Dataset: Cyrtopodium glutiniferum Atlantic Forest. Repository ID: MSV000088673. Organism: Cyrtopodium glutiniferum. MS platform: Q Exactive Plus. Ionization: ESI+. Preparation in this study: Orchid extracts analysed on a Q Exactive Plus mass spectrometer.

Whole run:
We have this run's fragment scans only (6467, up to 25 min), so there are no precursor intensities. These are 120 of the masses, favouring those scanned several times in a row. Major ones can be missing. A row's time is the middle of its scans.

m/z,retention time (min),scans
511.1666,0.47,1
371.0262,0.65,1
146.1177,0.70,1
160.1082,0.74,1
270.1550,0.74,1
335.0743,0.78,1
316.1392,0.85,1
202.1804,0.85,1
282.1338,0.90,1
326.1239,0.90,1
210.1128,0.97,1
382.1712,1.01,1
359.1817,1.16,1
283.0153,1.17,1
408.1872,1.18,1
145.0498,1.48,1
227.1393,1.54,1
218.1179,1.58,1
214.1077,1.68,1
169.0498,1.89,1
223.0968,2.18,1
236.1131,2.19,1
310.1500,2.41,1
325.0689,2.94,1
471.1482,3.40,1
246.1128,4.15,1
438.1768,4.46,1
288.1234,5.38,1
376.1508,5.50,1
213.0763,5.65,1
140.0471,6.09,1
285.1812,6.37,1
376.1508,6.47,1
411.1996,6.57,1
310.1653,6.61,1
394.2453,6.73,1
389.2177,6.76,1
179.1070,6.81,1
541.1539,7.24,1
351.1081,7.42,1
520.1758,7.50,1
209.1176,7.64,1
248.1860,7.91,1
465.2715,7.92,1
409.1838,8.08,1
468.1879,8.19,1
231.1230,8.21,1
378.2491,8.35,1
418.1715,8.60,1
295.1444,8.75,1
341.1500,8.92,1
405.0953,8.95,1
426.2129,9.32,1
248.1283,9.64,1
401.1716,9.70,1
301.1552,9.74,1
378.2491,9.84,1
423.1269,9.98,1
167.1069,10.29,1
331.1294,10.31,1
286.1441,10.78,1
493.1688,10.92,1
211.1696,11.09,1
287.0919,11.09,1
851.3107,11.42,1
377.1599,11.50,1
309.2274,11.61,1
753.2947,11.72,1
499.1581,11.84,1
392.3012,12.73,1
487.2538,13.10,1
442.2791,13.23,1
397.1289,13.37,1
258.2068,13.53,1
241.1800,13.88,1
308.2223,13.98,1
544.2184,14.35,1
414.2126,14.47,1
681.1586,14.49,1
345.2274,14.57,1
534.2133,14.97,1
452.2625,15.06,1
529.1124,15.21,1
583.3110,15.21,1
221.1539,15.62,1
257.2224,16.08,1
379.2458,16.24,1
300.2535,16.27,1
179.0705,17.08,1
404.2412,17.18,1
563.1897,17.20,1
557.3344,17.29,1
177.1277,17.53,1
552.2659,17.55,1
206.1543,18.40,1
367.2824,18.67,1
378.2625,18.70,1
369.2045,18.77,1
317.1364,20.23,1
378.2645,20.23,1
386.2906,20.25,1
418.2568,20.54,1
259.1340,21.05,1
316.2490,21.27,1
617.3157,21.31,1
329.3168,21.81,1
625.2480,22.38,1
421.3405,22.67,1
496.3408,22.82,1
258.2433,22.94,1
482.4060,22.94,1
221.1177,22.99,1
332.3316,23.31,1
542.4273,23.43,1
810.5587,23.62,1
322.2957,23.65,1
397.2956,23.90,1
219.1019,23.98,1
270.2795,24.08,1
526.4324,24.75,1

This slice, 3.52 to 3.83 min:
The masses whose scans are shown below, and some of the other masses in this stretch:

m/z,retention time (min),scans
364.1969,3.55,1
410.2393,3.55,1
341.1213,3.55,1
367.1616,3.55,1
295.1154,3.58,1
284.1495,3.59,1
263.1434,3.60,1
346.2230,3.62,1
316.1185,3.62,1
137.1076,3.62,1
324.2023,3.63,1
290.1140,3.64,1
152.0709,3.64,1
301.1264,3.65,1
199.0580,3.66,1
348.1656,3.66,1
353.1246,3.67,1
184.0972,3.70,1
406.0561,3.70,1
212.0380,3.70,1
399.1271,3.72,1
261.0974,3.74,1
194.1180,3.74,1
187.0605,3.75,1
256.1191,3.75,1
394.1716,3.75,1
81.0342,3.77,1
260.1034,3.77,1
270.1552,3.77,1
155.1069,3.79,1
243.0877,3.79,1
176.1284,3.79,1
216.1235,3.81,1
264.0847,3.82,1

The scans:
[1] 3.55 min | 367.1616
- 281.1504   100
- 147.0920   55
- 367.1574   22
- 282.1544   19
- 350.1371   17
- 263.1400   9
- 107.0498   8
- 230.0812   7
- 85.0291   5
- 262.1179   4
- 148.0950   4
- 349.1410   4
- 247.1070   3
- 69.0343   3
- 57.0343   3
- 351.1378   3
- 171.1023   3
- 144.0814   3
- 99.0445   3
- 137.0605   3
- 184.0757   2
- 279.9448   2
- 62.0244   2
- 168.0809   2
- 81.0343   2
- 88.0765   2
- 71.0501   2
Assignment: Ion C16H23N4O6+, likely [M+H]+ of C16H22N4O6; structure open.
Assigned peaks: 85.0291: C4H5O2+; 107.0498: C7H7O+; 147.0920: C9H11N2+; 263.1400: C14H19N2O3+; 281.1504: C14H21N2O4+ loss of C2H2N2O2; 350.1371: C16H20N3O6+ loss of NH3

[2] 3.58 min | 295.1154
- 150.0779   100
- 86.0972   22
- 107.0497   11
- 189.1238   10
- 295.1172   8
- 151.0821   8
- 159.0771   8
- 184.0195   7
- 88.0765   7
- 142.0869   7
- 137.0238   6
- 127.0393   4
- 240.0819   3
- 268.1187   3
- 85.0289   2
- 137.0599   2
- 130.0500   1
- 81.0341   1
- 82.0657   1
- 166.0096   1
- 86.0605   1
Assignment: Low-mass fragments fit 159.0771 C6H11N2O3+, 150.0779 C6H8N5+, 142.0869 C7H12NO2+, 107.0497 C7H7O+, 88.0765 C4H10NO+, 86.0972 C5H12N+. Possible markers: 86.0972 (leucine or isoleucine immonium). Ranked ion formulas (unconfirmed): C11H15N6O4+, score 0.40. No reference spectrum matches.

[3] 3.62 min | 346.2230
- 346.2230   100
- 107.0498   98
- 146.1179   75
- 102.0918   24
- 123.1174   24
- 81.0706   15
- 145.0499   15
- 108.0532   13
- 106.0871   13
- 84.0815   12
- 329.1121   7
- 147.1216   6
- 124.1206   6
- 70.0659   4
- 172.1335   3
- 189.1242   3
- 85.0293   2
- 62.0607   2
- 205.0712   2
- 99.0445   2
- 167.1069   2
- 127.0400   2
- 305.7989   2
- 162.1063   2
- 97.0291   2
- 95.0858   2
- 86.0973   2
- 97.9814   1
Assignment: Tentative composition C17H32NO6+. The call may need more than this one scan.
Assigned peaks: 81.0706: C6H9+; 84.0815: C5H10N+; 102.0918: C5H12NO+; 106.0871: C4H12NO2+; 107.0498: C7H7O+; 123.1174: C9H15+; 145.0499: C6H9O4+; 146.1179: C7H16NO2+; 346.2230: precursor
Structure candidates for C17H31NO6 [M+H]+, most likely first: CC1(C)CC(O)CC(C)(C)N1CCOC(=O)CCC(=O)OCCO (in silico) (0.10); COC(=O)CC(OCCN1C(C)(C)CC(O)CC1(C)C)C(=O)OC (0.08); other (0.82)

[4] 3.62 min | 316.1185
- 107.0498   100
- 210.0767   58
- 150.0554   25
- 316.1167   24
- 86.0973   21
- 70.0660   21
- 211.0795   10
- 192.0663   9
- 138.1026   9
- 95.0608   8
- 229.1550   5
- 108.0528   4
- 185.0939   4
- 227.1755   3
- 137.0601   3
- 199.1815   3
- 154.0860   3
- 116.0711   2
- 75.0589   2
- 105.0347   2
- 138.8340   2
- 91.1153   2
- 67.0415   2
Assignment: Ion C17H18NO5+, likely [M+H]+ of C17H17NO5; structure open.
Assigned peaks: 70.0660: C4H8N+; 86.0973: C5H12N+; 107.0498: C7H7O+; 150.0554: C8H8NO2+; 192.0663: C10H10NO3+; 210.0767: C10H12NO4+; 316.1167: precursor

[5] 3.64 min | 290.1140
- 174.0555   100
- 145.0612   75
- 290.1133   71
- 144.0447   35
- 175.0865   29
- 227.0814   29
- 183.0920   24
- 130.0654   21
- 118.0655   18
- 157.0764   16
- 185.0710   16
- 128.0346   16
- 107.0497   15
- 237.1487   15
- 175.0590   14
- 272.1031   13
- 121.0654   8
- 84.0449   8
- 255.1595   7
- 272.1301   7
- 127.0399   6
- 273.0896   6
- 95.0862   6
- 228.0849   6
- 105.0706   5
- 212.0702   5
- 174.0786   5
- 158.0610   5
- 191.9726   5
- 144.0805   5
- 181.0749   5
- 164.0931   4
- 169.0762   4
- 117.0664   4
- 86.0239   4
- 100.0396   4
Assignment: Ion C14H16N3O4+, likely [M+H]+ of C14H15N3O4; structure open. Class: Carboxylic acids and derivatives.
Assigned peaks: 84.0449: C4H6NO+; 86.0239: C3H4NO2+; 95.0862: C7H11+; 100.0396: C4H6NO2+; 105.0706: C8H9+; 107.0497: C7H7O+; 117.0664: C4H9N2O2+; 118.0655: C8H8N+; 121.0654: C8H9O+; 127.0399: C6H7O3+; 128.0346: C5H6NO3+; 130.0654: C9H8N+; 144.0447: C9H6NO+; 144.0805: C10H10N+; 145.0612: C5H9N2O3+; 157.0764: C10H9N2+; 158.0610: C10H8NO+; 169.0762: C11H9N2+; 174.0555: C10H8NO2+; 175.0865: C10H11N2O+; 183.0920: C12H11N2+; 185.0710: C11H9N2O+; 290.1133: precursor

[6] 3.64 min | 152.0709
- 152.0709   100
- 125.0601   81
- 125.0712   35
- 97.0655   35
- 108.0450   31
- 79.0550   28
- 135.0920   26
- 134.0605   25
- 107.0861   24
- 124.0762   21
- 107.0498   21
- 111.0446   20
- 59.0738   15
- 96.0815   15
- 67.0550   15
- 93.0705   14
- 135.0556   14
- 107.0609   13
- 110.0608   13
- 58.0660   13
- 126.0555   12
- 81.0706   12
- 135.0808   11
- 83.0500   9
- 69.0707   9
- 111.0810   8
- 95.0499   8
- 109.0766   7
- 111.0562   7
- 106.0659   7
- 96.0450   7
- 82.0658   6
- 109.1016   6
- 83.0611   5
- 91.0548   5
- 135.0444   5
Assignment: Composition C8H10NO2+; not identified further.
Assigned peaks: 67.0550: C5H7+ loss of C3H3NO2; 69.0707: C5H9+ loss of C3HNO2; 79.0550: C6H7+ loss of C2H3NO2; 81.0706: C6H9+ loss of C2HNO2; 82.0658: C5H8N+ loss of C3H2O2; 83.0500: C5H7O+ loss of C3H3NO; 91.0548: C7H7+ loss of CH3NO2; 93.0705: C7H9+ loss of CHNO2; 95.0499: C6H7O+ loss of C2H3NO; 96.0450: C5H6NO+ loss of C3H4O; 96.0815: C6H10N+ loss of C2O2; 97.0655: C6H9O+ loss of C2HNO; 106.0659: C7H8N+ loss of CH2O2; 107.0498: C7H7O+ loss of CH3NO; 108.0450: C6H6NO+ loss of C2H4O; 110.0608: C6H8NO+ loss of C2H2O; 111.0446: C6H7O2+ loss of C2H3N; 124.0762: C7H10NO+ loss of CO; 125.0601: C7H9O2+ loss of HCN; 126.0555: C6H8NO2+ loss of C2H2; 134.0605: C8H8NO+ loss of H2O; 135.0444: C8H7O2+ loss of NH3; 152.0709: precursor

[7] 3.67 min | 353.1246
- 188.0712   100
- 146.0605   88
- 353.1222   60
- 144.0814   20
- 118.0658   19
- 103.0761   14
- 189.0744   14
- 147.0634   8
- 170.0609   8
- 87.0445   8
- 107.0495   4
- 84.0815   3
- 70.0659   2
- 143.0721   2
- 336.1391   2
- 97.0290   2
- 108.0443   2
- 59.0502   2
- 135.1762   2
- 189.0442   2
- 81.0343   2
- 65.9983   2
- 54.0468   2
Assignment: Low-mass fragments fit 146.0605 C9H8NO+, 144.0814 C10H10N+, 118.0658 C8H8N+, 103.0761 C5H11O2+, 87.0445 C4H7O2+. Ranked ion formulas (unconfirmed): C18H17N4O4+, score 0.09. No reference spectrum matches.

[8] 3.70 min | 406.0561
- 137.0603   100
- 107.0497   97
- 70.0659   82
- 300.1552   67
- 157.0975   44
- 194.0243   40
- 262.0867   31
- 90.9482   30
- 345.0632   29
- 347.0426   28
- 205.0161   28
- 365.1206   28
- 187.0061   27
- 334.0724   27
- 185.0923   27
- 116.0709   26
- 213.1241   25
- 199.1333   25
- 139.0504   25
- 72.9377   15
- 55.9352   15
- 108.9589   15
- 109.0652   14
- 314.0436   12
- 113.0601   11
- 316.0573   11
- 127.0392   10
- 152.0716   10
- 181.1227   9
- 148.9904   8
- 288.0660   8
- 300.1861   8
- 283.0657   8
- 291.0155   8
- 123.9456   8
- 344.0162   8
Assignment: Low-mass fragments fit 157.0975 C7H13N2O2+, 152.0716 C8H10NO2+, 137.0603 C8H9O2+, 127.0392 C6H7O3+, 116.0709 C5H10NO2+, 113.0601 C6H9O2+, 109.0652 C7H9O+, 107.0497 C7H7O+. Ranked ion formulas (unconfirmed): C13H16N3O10S+, score 0.12. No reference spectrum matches.

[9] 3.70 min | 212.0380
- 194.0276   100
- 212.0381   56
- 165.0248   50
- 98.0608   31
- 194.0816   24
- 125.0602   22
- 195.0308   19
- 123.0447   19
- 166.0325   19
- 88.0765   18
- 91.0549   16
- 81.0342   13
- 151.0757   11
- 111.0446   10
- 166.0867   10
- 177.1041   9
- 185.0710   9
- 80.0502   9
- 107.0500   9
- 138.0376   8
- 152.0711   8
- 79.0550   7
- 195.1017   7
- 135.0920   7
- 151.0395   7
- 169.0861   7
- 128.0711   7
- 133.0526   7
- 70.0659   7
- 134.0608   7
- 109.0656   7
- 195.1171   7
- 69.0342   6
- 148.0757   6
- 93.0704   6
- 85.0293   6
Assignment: Tentative composition C9H10NO3S+. The call may need more than this one scan.
Assigned peaks: 69.0342: C4H5O+; 79.0550: C6H7+; 80.0502: C5H6N+; 81.0342: C5H5O+; 85.0293: C4H5O2+; 91.0549: C7H7+; 93.0704: C7H9+; 98.0608: C5H8NO+; 107.0500: C7H7O+; 109.0656: C7H9O+; 111.0446: C6H7O2+; 123.0447: C7H7O2+ loss of C2H3NOS; 125.0602: C7H9O2+ loss of C2HNOS; 134.0608: C8H8NO+ loss of CH2O2S; 138.0376: C7H8NS+ loss of C2H2O3; 148.0757: C9H10NO+ loss of O2S; 151.0395: C8H7O3+ loss of CH3NS; 152.0711: C8H10NO2+ loss of COS; 165.0248: C8H7NOS+•; 166.0325: C8H8NOS+ loss of CH2O2; 194.0276: C9H8NO2S+ loss of H2O; 212.0381: precursor

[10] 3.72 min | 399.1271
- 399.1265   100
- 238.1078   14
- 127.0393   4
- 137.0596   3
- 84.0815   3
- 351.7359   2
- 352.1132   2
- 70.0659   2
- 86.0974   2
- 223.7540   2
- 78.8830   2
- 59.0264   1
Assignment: Low-mass fragments fit 127.0393 C6H7O3+, 84.0815 C5H10N+, 70.0659 C4H8N+. Possible markers: 84.0815 (lysine or pipecolate immonium). Formula: undetermined. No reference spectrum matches.

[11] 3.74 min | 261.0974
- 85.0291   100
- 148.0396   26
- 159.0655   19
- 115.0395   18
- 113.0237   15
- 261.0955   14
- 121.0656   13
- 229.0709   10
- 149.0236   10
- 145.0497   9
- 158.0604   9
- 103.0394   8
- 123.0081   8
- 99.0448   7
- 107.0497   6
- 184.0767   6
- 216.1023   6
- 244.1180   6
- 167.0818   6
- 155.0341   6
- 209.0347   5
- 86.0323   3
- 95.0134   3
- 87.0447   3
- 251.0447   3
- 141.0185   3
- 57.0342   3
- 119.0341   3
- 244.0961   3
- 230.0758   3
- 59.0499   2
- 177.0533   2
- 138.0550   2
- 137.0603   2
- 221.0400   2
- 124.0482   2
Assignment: Composition C11H17O7+; not identified further.
Assigned peaks: 85.0291: C4H5O2+; 99.0448: C5H7O2+; 103.0394: C4H7O3+; 107.0497: C7H7O+; 113.0237: C5H5O3+; 115.0395: C5H7O3+; 121.0656: C8H9O+; 145.0497: C6H9O4+; 149.0236: C8H5O3+; 155.0341: C7H7O4+; 159.0655: C7H11O4+; 229.0709: C10H13O6+ loss of CH4O; 261.0955: precursor

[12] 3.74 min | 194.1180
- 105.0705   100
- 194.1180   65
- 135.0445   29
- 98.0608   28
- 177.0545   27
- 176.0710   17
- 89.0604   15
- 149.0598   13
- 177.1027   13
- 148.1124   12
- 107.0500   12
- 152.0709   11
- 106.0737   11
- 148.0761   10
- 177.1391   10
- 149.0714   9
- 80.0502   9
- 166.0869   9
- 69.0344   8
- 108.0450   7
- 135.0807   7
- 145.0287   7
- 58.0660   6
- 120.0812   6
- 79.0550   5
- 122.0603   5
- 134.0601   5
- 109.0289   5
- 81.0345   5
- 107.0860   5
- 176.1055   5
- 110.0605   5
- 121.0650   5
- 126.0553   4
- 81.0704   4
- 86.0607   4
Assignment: Ion C11H16NO2+, likely [M+H]+ of C11H15NO2; structure open.
Assigned peaks: 58.0660: C3H8N+; 69.0344: C4H5O+; 79.0550: C6H7+; 80.0502: C5H6N+; 81.0345: C5H5O+; 81.0704: C6H9+; 86.0607: C4H8NO+; 98.0608: C5H8NO+ loss of C6H8O; 105.0705: C8H9+ loss of C3H7NO2; 107.0500: C7H7O+ loss of C4H9NO; 107.0860: C8H11+ loss of C3H5NO2; 108.0450: C6H6NO+ loss of C5H10O; 109.0289: C6H5O2+ loss of C5H11N; 110.0605: C6H8NO+ loss of C5H8O; 120.0812: C8H10N+ loss of C3H6O2; 121.0650: C8H9O+ loss of C3H7NO; 122.0603: C7H8NO+ loss of C4H8O; 126.0553: C6H8NO2+ loss of C5H8; 134.0601: C8H8NO+ loss of C3H8O; 135.0445: C8H7O2+ loss of C3H9N; 135.0807: C9H11O+ loss of C2H5NO; 148.0761: C9H10NO+ loss of C2H6O; 148.1124: C10H14N+ loss of CH2O2; 149.0598: C9H9O2+ loss of C2H7N; 152.0709: C8H10NO2+ loss of C3H6; 166.0869: C9H12NO2+ loss of C2H4; 194.1180: precursor

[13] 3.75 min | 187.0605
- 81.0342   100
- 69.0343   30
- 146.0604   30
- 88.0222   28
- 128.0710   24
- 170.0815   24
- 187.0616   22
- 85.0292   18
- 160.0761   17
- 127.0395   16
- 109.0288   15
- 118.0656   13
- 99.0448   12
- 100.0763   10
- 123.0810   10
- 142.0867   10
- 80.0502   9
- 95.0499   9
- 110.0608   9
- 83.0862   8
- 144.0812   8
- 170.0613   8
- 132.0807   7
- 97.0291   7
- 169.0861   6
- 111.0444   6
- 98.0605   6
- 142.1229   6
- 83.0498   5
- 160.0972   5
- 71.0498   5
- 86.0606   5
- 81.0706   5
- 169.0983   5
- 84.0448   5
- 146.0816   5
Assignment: Composition C8H11O5+; not identified further.
Assigned peaks: 69.0343: C4H5O+; 71.0498: C4H7O+; 81.0342: C5H5O+; 81.0706: C6H9+; 83.0498: C5H7O+; 85.0292: C4H5O2+; 95.0499: C6H7O+ loss of C2H4O4; 97.0291: C5H5O2+ loss of C3H6O3; 99.0448: C5H7O2+ loss of C3H4O3; 109.0288: C6H5O2+ loss of C2H6O3; 111.0444: C6H7O2+ loss of C2H4O3; 127.0395: C6H7O3+ loss of C2H4O2; 187.0616: precursor
Structure candidates for C8H12O6 [M+H-H2O]+, most likely first: CC(=O)OC1C(O)C2COC(O2)C1O (0.13); CC(=O)OC1C2OCC(O2)C(O)C1O (0.12); other (0.75)

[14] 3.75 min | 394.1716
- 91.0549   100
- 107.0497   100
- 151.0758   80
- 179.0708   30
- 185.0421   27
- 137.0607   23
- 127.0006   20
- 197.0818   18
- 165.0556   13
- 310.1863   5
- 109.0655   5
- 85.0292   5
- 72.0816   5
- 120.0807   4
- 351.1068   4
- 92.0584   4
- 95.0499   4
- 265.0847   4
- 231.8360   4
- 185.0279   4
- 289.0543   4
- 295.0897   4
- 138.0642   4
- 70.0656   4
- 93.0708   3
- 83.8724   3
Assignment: Ion C16H28NO10+, likely [M+NH4]+ of C16H24O10; structure open.
Assigned peaks: 85.0292: C4H5O2+; 91.0549: C7H7+; 95.0499: C6H7O+; 107.0497: C7H7O+; 109.0655: C7H9O+; 137.0607: C8H9O2+; 151.0758: C9H11O2+; 165.0556: C9H9O3+; 179.0708: C10H11O3+; 197.0818: C10H13O4+

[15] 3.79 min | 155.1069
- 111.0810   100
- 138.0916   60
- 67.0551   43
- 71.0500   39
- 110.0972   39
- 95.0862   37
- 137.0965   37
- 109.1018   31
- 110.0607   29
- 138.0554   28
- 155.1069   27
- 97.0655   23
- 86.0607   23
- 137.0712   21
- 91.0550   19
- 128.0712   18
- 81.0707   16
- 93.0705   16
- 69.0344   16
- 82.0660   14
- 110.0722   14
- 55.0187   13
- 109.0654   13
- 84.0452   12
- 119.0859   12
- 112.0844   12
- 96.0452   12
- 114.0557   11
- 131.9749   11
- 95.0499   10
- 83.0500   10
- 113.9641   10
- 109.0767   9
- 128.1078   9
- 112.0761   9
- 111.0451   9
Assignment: Ion C9H15O2+, likely [M+H]+ of C9H14O2; structure open.
Assigned peaks: 55.0187: C3H3O+; 67.0551: C5H7+ loss of C4H8O2; 69.0344: C4H5O+ loss of C5H10O; 71.0500: C4H7O+ loss of C5H8O; 81.0707: C6H9+ loss of C3H6O2; 83.0500: C5H7O+ loss of C4H8O; 91.0550: C7H7+; 93.0705: C7H9+ loss of C2H6O2; 95.0499: C6H7O+ loss of C3H8O; 95.0862: C7H11+ loss of C2H4O2; 97.0655: C6H9O+ loss of C3H6O; 109.0654: C7H9O+ loss of C2H6O; 109.1018: C8H13+ loss of CH2O2; 111.0451: C6H7O2+ loss of C3H8; 111.0810: C7H11O+ loss of C2H4O; 119.0859: C9H11+ loss of 2 H2O; 137.0965: C9H13O+ loss of H2O; 155.1069: precursor

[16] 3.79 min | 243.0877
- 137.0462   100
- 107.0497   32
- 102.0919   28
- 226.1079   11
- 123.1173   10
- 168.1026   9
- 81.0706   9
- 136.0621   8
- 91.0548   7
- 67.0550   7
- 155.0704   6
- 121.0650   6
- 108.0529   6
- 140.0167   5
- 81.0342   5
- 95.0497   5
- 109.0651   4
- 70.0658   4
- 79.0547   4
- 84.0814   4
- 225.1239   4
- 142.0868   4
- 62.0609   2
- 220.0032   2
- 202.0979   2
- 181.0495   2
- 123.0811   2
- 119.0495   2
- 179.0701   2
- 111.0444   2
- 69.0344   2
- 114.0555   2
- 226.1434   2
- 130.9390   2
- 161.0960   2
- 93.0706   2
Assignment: Low-mass fragments fit 137.0462 C5H5N4O+, 136.0621 C5H6N5+, 121.0650 C8H9O+, 107.0497 C7H7O+, 91.0548 C7H7+, 81.0706 C6H9+, 81.0342 C5H5O+, 67.0550 C5H7+. Ranked ion formulas (unconfirmed): C12H11N4O2+, score 0.42. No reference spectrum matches.

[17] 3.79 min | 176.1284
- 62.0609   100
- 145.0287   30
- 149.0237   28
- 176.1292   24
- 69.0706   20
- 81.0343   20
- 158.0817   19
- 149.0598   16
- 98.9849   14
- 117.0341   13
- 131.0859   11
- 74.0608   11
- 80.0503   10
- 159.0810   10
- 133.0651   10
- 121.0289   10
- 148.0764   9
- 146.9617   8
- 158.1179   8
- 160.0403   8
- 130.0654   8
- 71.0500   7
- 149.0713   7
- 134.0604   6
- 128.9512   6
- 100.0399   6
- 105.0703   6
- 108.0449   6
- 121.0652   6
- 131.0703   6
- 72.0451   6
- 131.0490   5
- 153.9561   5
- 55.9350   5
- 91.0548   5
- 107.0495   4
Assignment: Ion C8H18NO3+, likely [M+H]+ of C8H17NO3; structure open.
Assigned peaks: 62.0609: C2H8NO+; 69.0706: C5H9+; 71.0500: C4H7O+; 72.0451: C3H6NO+; 74.0608: C3H8NO+; 80.0503: C5H6N+; 81.0343: C5H5O+; 91.0548: C7H7+; 105.0703: C8H9+; 131.0703: C6H11O3+ loss of C2H7N; 158.1179: C8H16NO2+ loss of H2O; 176.1292: precursor

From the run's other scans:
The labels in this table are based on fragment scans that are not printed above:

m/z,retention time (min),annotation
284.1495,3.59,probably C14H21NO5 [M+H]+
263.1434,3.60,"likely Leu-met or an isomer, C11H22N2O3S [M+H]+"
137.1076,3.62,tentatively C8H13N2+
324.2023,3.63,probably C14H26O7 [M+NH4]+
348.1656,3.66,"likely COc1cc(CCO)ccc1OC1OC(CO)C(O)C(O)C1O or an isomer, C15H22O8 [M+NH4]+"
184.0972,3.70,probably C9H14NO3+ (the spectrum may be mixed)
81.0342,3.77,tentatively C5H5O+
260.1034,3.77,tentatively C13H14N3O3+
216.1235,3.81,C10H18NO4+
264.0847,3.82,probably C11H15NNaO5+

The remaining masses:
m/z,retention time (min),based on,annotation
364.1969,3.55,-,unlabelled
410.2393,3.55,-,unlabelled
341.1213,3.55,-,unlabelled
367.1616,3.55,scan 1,probably C16H22N4O6 [M+H]+
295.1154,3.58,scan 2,unlabelled
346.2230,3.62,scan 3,tentatively C17H32NO6+
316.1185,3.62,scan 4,probably C17H17NO5 [M+H]+
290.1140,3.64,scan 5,probably C14H15N3O4 [M+H]+
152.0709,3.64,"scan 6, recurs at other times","C8H10NO2+ (perhaps background, or a peak's tail)"
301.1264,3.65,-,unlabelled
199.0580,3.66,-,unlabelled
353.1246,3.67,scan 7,unlabelled
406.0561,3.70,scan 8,unlabelled
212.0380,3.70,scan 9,tentatively C9H10NO3S+
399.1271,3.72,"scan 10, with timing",probably [M+Na]+ of the molecule that gives 394.1716 (C16H24O10)
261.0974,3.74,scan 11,C11H17O7+
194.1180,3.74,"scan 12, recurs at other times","probably C11H15NO2 [M+H]+ (perhaps background, or a peak's tail)"
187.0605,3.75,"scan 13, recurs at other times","C8H11O5+ (perhaps background, or a peak's tail)"
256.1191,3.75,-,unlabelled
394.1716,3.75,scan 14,probably C16H24O10 [M+NH4]+
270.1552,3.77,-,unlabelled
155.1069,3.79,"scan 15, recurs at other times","probably C9H14O2 [M+H]+ (perhaps background, or a peak's tail)"
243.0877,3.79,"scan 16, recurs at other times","unlabelled (perhaps background, or a peak's tail)"
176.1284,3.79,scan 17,probably C8H17NO3 [M+H]+

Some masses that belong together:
- At 3.75 min, 2 masses probably come from one molecule, C16H24O10: 394.1716 [M+NH4]+ and 399.1271 [M+Na]+.